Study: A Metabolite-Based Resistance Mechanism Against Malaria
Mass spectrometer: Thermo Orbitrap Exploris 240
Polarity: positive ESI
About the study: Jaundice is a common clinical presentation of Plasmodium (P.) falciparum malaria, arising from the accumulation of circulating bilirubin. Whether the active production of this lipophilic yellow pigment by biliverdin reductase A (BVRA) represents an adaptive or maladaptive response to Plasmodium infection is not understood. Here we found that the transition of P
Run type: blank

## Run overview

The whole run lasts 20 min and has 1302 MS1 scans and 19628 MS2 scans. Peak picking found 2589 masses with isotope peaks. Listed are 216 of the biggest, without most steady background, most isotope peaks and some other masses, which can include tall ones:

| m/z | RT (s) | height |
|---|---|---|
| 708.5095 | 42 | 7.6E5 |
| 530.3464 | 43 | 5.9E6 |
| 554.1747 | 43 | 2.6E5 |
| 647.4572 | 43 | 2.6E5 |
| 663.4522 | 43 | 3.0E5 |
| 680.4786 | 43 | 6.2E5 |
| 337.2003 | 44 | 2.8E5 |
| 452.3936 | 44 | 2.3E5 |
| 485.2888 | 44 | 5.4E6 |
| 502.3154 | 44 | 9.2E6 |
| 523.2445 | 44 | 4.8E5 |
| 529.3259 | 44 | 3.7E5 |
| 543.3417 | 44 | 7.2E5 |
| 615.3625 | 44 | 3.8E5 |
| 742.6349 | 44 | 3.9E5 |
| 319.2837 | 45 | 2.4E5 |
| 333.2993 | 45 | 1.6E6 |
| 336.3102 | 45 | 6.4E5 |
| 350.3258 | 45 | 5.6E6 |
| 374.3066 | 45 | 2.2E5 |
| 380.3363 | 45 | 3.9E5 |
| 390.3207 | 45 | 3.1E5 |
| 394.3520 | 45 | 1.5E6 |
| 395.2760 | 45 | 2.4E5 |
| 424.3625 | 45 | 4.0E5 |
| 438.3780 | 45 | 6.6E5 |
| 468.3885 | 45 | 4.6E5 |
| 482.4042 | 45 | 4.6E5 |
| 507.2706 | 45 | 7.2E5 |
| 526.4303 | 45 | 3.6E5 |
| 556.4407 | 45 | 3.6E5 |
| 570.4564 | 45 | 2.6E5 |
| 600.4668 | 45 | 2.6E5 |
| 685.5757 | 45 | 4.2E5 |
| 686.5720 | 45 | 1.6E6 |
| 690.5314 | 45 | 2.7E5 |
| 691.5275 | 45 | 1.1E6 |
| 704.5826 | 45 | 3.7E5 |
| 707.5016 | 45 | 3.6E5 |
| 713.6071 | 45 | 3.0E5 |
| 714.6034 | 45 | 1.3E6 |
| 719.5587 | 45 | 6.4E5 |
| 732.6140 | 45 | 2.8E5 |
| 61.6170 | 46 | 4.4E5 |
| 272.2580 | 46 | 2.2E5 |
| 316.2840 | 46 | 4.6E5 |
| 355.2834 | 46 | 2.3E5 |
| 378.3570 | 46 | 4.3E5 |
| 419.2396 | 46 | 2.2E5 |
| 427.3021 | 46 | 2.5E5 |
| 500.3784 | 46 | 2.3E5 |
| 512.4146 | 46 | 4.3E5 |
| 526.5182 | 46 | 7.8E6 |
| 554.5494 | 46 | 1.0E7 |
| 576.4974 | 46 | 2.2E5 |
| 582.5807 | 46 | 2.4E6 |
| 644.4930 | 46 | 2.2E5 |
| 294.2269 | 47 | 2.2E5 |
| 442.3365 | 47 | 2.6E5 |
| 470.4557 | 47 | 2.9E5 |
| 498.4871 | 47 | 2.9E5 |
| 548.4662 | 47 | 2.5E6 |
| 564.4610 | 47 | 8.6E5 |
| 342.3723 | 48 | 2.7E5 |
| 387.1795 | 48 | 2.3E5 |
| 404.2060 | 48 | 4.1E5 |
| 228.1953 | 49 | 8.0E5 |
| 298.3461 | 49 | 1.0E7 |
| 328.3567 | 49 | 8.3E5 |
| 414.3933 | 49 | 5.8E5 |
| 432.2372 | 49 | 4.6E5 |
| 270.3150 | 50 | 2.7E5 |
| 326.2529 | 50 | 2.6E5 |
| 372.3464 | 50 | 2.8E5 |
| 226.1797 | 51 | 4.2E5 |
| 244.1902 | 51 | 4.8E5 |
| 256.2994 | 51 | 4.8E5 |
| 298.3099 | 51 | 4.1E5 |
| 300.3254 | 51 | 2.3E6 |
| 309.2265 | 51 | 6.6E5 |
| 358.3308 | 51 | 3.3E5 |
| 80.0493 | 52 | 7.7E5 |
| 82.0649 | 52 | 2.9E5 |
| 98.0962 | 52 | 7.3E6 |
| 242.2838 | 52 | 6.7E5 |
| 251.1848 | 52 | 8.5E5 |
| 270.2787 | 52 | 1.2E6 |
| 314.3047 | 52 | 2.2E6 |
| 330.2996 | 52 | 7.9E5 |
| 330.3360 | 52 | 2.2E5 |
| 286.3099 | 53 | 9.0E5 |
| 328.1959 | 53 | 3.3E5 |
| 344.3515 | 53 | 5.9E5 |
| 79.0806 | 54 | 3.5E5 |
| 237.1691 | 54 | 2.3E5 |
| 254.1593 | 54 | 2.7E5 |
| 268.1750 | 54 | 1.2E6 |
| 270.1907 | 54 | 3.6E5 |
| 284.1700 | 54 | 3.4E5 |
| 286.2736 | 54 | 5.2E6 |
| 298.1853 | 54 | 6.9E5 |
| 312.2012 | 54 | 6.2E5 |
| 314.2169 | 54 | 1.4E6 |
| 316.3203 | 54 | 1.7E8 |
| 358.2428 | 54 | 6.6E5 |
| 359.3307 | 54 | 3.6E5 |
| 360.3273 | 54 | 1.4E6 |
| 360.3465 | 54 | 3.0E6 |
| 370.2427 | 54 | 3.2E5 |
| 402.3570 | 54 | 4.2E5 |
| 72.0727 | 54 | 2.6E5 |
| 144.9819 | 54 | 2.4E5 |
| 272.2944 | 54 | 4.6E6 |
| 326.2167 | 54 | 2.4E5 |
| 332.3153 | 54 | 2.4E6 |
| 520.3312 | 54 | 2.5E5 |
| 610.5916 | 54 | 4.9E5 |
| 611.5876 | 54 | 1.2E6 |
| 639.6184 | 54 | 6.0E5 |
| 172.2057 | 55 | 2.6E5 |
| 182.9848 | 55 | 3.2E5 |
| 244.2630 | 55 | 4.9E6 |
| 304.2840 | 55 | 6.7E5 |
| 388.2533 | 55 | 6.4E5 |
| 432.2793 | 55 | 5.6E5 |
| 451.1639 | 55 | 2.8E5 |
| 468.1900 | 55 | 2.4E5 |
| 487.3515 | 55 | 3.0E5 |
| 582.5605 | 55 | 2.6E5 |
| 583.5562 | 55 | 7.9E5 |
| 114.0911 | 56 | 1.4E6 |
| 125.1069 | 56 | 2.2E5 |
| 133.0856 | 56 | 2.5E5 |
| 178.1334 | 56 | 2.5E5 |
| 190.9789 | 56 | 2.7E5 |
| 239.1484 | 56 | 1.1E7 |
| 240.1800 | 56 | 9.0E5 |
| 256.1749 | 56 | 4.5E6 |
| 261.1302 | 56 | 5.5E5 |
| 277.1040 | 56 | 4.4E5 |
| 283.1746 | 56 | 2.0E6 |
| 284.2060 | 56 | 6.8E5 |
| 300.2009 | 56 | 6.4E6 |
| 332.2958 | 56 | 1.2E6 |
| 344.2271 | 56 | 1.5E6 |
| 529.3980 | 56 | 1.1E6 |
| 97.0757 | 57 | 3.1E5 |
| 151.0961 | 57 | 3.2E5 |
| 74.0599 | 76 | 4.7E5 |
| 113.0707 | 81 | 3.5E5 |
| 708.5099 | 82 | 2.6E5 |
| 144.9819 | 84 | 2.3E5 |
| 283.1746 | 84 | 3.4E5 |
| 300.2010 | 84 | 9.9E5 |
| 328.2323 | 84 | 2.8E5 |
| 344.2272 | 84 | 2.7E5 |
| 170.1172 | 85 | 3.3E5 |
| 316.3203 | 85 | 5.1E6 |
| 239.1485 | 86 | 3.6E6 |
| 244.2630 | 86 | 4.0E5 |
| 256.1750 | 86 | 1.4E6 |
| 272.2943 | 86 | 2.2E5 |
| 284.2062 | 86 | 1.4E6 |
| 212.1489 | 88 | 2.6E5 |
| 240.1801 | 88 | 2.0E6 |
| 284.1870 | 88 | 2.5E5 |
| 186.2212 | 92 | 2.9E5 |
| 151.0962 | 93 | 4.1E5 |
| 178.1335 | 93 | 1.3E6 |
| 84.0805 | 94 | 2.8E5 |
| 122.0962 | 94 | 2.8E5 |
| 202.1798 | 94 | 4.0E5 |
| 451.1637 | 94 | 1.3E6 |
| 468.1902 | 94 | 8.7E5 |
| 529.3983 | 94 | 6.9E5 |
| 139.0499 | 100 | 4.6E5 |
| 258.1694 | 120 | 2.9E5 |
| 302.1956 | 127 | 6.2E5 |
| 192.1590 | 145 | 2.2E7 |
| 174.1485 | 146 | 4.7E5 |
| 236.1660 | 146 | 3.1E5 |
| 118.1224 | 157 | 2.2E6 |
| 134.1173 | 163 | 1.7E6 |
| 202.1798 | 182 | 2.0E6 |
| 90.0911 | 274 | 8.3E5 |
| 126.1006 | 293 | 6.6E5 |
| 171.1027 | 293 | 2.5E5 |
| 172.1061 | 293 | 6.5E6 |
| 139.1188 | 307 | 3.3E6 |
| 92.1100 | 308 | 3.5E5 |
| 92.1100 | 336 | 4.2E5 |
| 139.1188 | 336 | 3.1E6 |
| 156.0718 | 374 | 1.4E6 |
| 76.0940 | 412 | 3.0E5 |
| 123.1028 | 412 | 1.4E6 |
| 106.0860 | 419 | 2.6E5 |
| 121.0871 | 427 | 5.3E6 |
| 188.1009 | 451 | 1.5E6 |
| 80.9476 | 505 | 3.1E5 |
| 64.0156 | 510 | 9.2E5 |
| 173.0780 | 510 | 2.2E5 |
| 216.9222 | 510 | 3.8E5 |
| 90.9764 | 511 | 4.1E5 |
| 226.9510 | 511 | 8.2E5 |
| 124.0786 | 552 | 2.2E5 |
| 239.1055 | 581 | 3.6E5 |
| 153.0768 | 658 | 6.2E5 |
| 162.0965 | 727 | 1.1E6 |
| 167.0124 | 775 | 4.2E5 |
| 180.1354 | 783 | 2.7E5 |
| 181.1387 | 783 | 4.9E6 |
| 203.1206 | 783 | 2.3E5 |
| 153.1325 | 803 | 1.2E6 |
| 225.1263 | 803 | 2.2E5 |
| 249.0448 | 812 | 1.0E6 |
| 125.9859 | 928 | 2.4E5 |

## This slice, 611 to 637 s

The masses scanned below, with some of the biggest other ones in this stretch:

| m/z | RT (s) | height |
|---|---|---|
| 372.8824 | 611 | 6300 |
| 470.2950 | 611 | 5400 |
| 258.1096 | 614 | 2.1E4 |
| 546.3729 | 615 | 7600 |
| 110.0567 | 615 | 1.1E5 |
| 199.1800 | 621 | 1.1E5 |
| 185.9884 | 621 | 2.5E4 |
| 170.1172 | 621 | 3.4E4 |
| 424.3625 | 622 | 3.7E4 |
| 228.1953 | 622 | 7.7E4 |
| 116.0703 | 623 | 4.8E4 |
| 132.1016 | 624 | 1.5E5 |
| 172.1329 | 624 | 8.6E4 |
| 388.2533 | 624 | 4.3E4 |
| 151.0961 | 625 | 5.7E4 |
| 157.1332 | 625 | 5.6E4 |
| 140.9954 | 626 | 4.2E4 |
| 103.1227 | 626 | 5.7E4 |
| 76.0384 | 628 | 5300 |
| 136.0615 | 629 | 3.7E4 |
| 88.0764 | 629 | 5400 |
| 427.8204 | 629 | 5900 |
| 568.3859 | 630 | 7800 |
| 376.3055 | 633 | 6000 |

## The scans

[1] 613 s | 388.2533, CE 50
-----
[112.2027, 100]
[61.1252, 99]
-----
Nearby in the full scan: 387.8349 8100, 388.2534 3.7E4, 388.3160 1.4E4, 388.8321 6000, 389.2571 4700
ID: Ion formula probably C16H38NO9+. A better scan would help confirm this. Much of the strong signal is not assigned to this ion.

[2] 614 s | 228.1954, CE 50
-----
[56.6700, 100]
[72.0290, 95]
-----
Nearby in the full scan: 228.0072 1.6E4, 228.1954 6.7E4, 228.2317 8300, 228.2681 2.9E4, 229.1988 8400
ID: Ion formula C13H26NO2+; adduct and structure open. A better scan would help confirm this. Much of the strong signal is not assigned to this ion.

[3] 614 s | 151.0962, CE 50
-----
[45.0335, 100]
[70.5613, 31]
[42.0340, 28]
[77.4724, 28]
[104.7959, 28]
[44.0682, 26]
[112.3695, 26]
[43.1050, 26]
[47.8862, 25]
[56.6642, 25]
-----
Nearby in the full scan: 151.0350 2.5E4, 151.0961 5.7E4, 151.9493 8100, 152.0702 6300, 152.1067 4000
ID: Ion formula C6H15O4+; adduct and structure open. Much of the strong signal is not assigned to this ion.

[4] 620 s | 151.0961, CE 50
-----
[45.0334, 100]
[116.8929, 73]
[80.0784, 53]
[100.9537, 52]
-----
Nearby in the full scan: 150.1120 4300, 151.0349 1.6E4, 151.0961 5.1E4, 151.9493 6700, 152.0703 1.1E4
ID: Ion formula C6H15O4+; adduct and structure open. Much of the strong signal is not assigned to this ion.

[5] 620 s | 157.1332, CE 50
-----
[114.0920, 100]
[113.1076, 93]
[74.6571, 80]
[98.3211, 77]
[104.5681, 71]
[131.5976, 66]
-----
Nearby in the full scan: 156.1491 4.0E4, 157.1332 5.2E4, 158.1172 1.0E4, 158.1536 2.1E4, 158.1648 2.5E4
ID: C8H17N2O+; most likely C8H16N2O as [M+H]+. No structure assigned. Much of the strong signal is not assigned to this ion.

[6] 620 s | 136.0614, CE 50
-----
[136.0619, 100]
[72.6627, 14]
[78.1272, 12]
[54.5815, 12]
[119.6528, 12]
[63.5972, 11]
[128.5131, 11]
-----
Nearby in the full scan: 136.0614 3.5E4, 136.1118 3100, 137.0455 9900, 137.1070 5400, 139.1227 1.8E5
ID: Ion formula C5H6N5+; adduct and structure open. A better scan would help confirm this.

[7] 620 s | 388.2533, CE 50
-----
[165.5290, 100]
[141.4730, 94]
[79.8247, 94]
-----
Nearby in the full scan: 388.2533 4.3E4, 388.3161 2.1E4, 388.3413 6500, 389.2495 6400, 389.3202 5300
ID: Ion formula probably C16H38NO9+. A better scan would help confirm this. Much of the strong signal is not assigned to this ion.

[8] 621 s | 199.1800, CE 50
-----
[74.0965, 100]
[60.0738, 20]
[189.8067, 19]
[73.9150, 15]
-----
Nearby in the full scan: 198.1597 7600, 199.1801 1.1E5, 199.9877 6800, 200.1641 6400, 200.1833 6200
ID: Ion formula probably C11H23N2O+. Confidence 0.54.
Annotated peaks:
- 74.0965 = C4H12N+

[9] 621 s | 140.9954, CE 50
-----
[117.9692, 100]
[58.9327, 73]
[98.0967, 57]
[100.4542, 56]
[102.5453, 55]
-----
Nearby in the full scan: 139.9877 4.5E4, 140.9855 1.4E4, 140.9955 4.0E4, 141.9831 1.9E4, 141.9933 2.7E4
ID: Reads as inorganic or metal-containing ion. Confidence 0.80. The spectrum may be mixed.

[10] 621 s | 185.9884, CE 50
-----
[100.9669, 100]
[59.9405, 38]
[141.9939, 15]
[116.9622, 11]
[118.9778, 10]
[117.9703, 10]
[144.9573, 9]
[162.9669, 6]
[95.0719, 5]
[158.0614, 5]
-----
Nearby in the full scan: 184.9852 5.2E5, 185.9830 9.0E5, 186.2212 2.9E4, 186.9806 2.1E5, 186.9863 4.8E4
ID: Reads as inorganic or metal-containing ion. Confidence 0.80. The spectrum may be mixed.

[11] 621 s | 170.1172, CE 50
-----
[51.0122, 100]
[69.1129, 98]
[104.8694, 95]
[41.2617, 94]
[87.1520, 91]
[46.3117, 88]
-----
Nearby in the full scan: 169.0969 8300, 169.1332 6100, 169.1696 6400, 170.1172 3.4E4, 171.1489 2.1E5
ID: Ion formula C9H16NO2+; adduct and structure open. A better scan would help confirm this. Much of the strong signal is not assigned to this ion.

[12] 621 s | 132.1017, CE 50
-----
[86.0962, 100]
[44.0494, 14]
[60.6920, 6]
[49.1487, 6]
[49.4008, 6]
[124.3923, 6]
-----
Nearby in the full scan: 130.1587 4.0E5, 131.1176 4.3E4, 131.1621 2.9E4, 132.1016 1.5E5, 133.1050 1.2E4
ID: C6H14NO2+; most likely C6H13NO2 as [M+H]+. No structure assigned. A better scan would help confirm this. Confidence 0.71.
Structure candidates for C6H13NO2 [M+H]+, most likely first:
- 0.23 Isoleucine, CCC(C)C(N)C(=O)O
- 0.06 Leucine, CC(C)CC(N)C(=O)O
- 0.71 other
Annotated peaks:
- 44.0494 = C2H6N+ loss of C4H8O2
- 86.0962 = C5H12N+ loss of CH2O2

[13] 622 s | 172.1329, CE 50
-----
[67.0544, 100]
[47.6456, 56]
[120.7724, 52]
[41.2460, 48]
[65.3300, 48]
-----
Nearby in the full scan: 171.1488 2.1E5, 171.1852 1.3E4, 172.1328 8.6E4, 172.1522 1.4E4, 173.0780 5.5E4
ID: Ion formula C9H18NO2+; adduct and structure open. A better scan would help confirm this. Much of the strong signal is not assigned to this ion.

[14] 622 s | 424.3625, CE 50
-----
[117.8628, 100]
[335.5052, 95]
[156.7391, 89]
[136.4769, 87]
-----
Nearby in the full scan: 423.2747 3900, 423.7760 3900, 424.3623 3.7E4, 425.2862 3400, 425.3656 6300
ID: Ion formula probably C22H50NO6+. A better scan would help confirm this. Much of the strong signal is not assigned to this ion.

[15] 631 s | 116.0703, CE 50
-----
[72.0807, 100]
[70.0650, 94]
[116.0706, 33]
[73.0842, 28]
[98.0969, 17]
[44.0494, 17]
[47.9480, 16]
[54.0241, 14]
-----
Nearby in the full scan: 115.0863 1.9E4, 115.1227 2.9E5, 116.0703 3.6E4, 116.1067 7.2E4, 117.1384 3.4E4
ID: [M+H]+ of C5H9NO2, probably Proline, O=C(O)C1CCCN1. Confidence 0.88. Class: Carboxylic acids and derivatives. The spectrum may be mixed.
Structure candidates for C5H9NO2 [M+H]+, most likely first:
- 0.88 Proline, O=C(O)C1CCCN1
- 0.12 other
Annotated peaks:
- 44.0494 = C2H6N+ loss of C3H4O2
- 70.0650 = C4H8N+ pyrrolinium (proline/pyrrolidine immonium)
- 72.0807 = C4H10N+ loss of CO2
- 116.0706 = C5H10NO2+ precursor

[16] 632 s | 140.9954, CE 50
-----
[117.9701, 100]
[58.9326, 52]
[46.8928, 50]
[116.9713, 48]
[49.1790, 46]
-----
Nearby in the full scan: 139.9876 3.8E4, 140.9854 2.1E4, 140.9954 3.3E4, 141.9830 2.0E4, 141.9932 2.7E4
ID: Reads as inorganic or metal-containing ion. A better scan would help confirm this. Confidence 0.78. The spectrum may be mixed.

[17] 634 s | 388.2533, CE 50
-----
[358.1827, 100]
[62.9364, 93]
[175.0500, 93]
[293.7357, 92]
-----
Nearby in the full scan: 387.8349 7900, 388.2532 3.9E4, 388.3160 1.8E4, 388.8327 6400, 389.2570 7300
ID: Ion formula probably C16H38NO9+. A better scan would help confirm this. Much of the strong signal is not assigned to this ion.

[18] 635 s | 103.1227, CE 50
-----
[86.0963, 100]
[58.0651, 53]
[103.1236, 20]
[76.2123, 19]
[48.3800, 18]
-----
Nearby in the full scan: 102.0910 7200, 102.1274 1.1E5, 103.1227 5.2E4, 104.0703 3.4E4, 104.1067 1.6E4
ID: C5H15N2+; most likely C5H14N2 as [M+H]+. No structure assigned. Confidence 0.99. Class: Organonitrogen compounds.
Structure candidates for C5H14N2 [M+H]+, most likely first:
- 0.33 Dimethylaminopropylamine, CN(C)CCCN
- 0.04 N'-ethylpropane-1,3-diamine, CCNCCCN
- 0.63 other
Annotated peaks:
- 58.0651 = C3H8N+ loss of C2H7N
- 86.0963 = C5H12N+ loss of NH3
- 103.1236 = C5H15N2+ precursor

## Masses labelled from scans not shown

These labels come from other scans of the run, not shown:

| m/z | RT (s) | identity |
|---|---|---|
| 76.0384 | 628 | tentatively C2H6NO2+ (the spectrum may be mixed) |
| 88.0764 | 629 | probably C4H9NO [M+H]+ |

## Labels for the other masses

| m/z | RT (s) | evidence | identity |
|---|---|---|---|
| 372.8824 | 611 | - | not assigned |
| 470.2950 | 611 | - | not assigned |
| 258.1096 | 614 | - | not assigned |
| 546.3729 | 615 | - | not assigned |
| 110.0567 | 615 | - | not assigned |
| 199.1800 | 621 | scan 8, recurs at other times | tentatively C11H23N2O+ (perhaps background, or a peak's tail) |
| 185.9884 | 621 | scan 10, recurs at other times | probably an inorganic or metal-containing ion (perhaps background, or a peak's tail) |
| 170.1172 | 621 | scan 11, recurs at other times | probably C9H16NO2+ (the spectrum may be mixed) (perhaps background, or a peak's tail) |
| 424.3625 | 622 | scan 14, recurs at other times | tentatively C22H50NO6+ (the spectrum may be mixed) (perhaps background, or a peak's tail) |
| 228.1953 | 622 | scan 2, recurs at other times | probably C13H26NO2+ (the spectrum may be mixed) (perhaps background, or a peak's tail) |
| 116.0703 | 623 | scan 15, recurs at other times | likely Proline, C5H9NO2 [M+H]+ (the spectrum may be mixed) (perhaps background, or a peak's tail) |
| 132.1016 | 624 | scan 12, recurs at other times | probably C6H13NO2 [M+H]+ (perhaps background, or a peak's tail) |
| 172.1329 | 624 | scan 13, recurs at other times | probably C9H18NO2+ (the spectrum may be mixed) (perhaps background, or a peak's tail) |
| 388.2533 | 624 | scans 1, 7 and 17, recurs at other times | tentatively C16H38NO9+ (the spectrum may be mixed) (perhaps background, or a peak's tail) |
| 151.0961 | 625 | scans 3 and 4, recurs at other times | probably C6H15O4+ (the spectrum may be mixed) (perhaps background, or a peak's tail) |
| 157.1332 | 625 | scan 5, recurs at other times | probably C8H16N2O [M+H]+ (the spectrum may be mixed) (perhaps background, or a peak's tail) |
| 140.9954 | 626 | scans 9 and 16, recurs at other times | probably an inorganic or metal-containing ion (perhaps background, or a peak's tail) |
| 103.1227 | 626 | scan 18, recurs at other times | probably C5H14N2 [M+H]+ (perhaps background, or a peak's tail) |
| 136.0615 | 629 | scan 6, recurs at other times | probably C5H6N5+ (perhaps background, or a peak's tail) |
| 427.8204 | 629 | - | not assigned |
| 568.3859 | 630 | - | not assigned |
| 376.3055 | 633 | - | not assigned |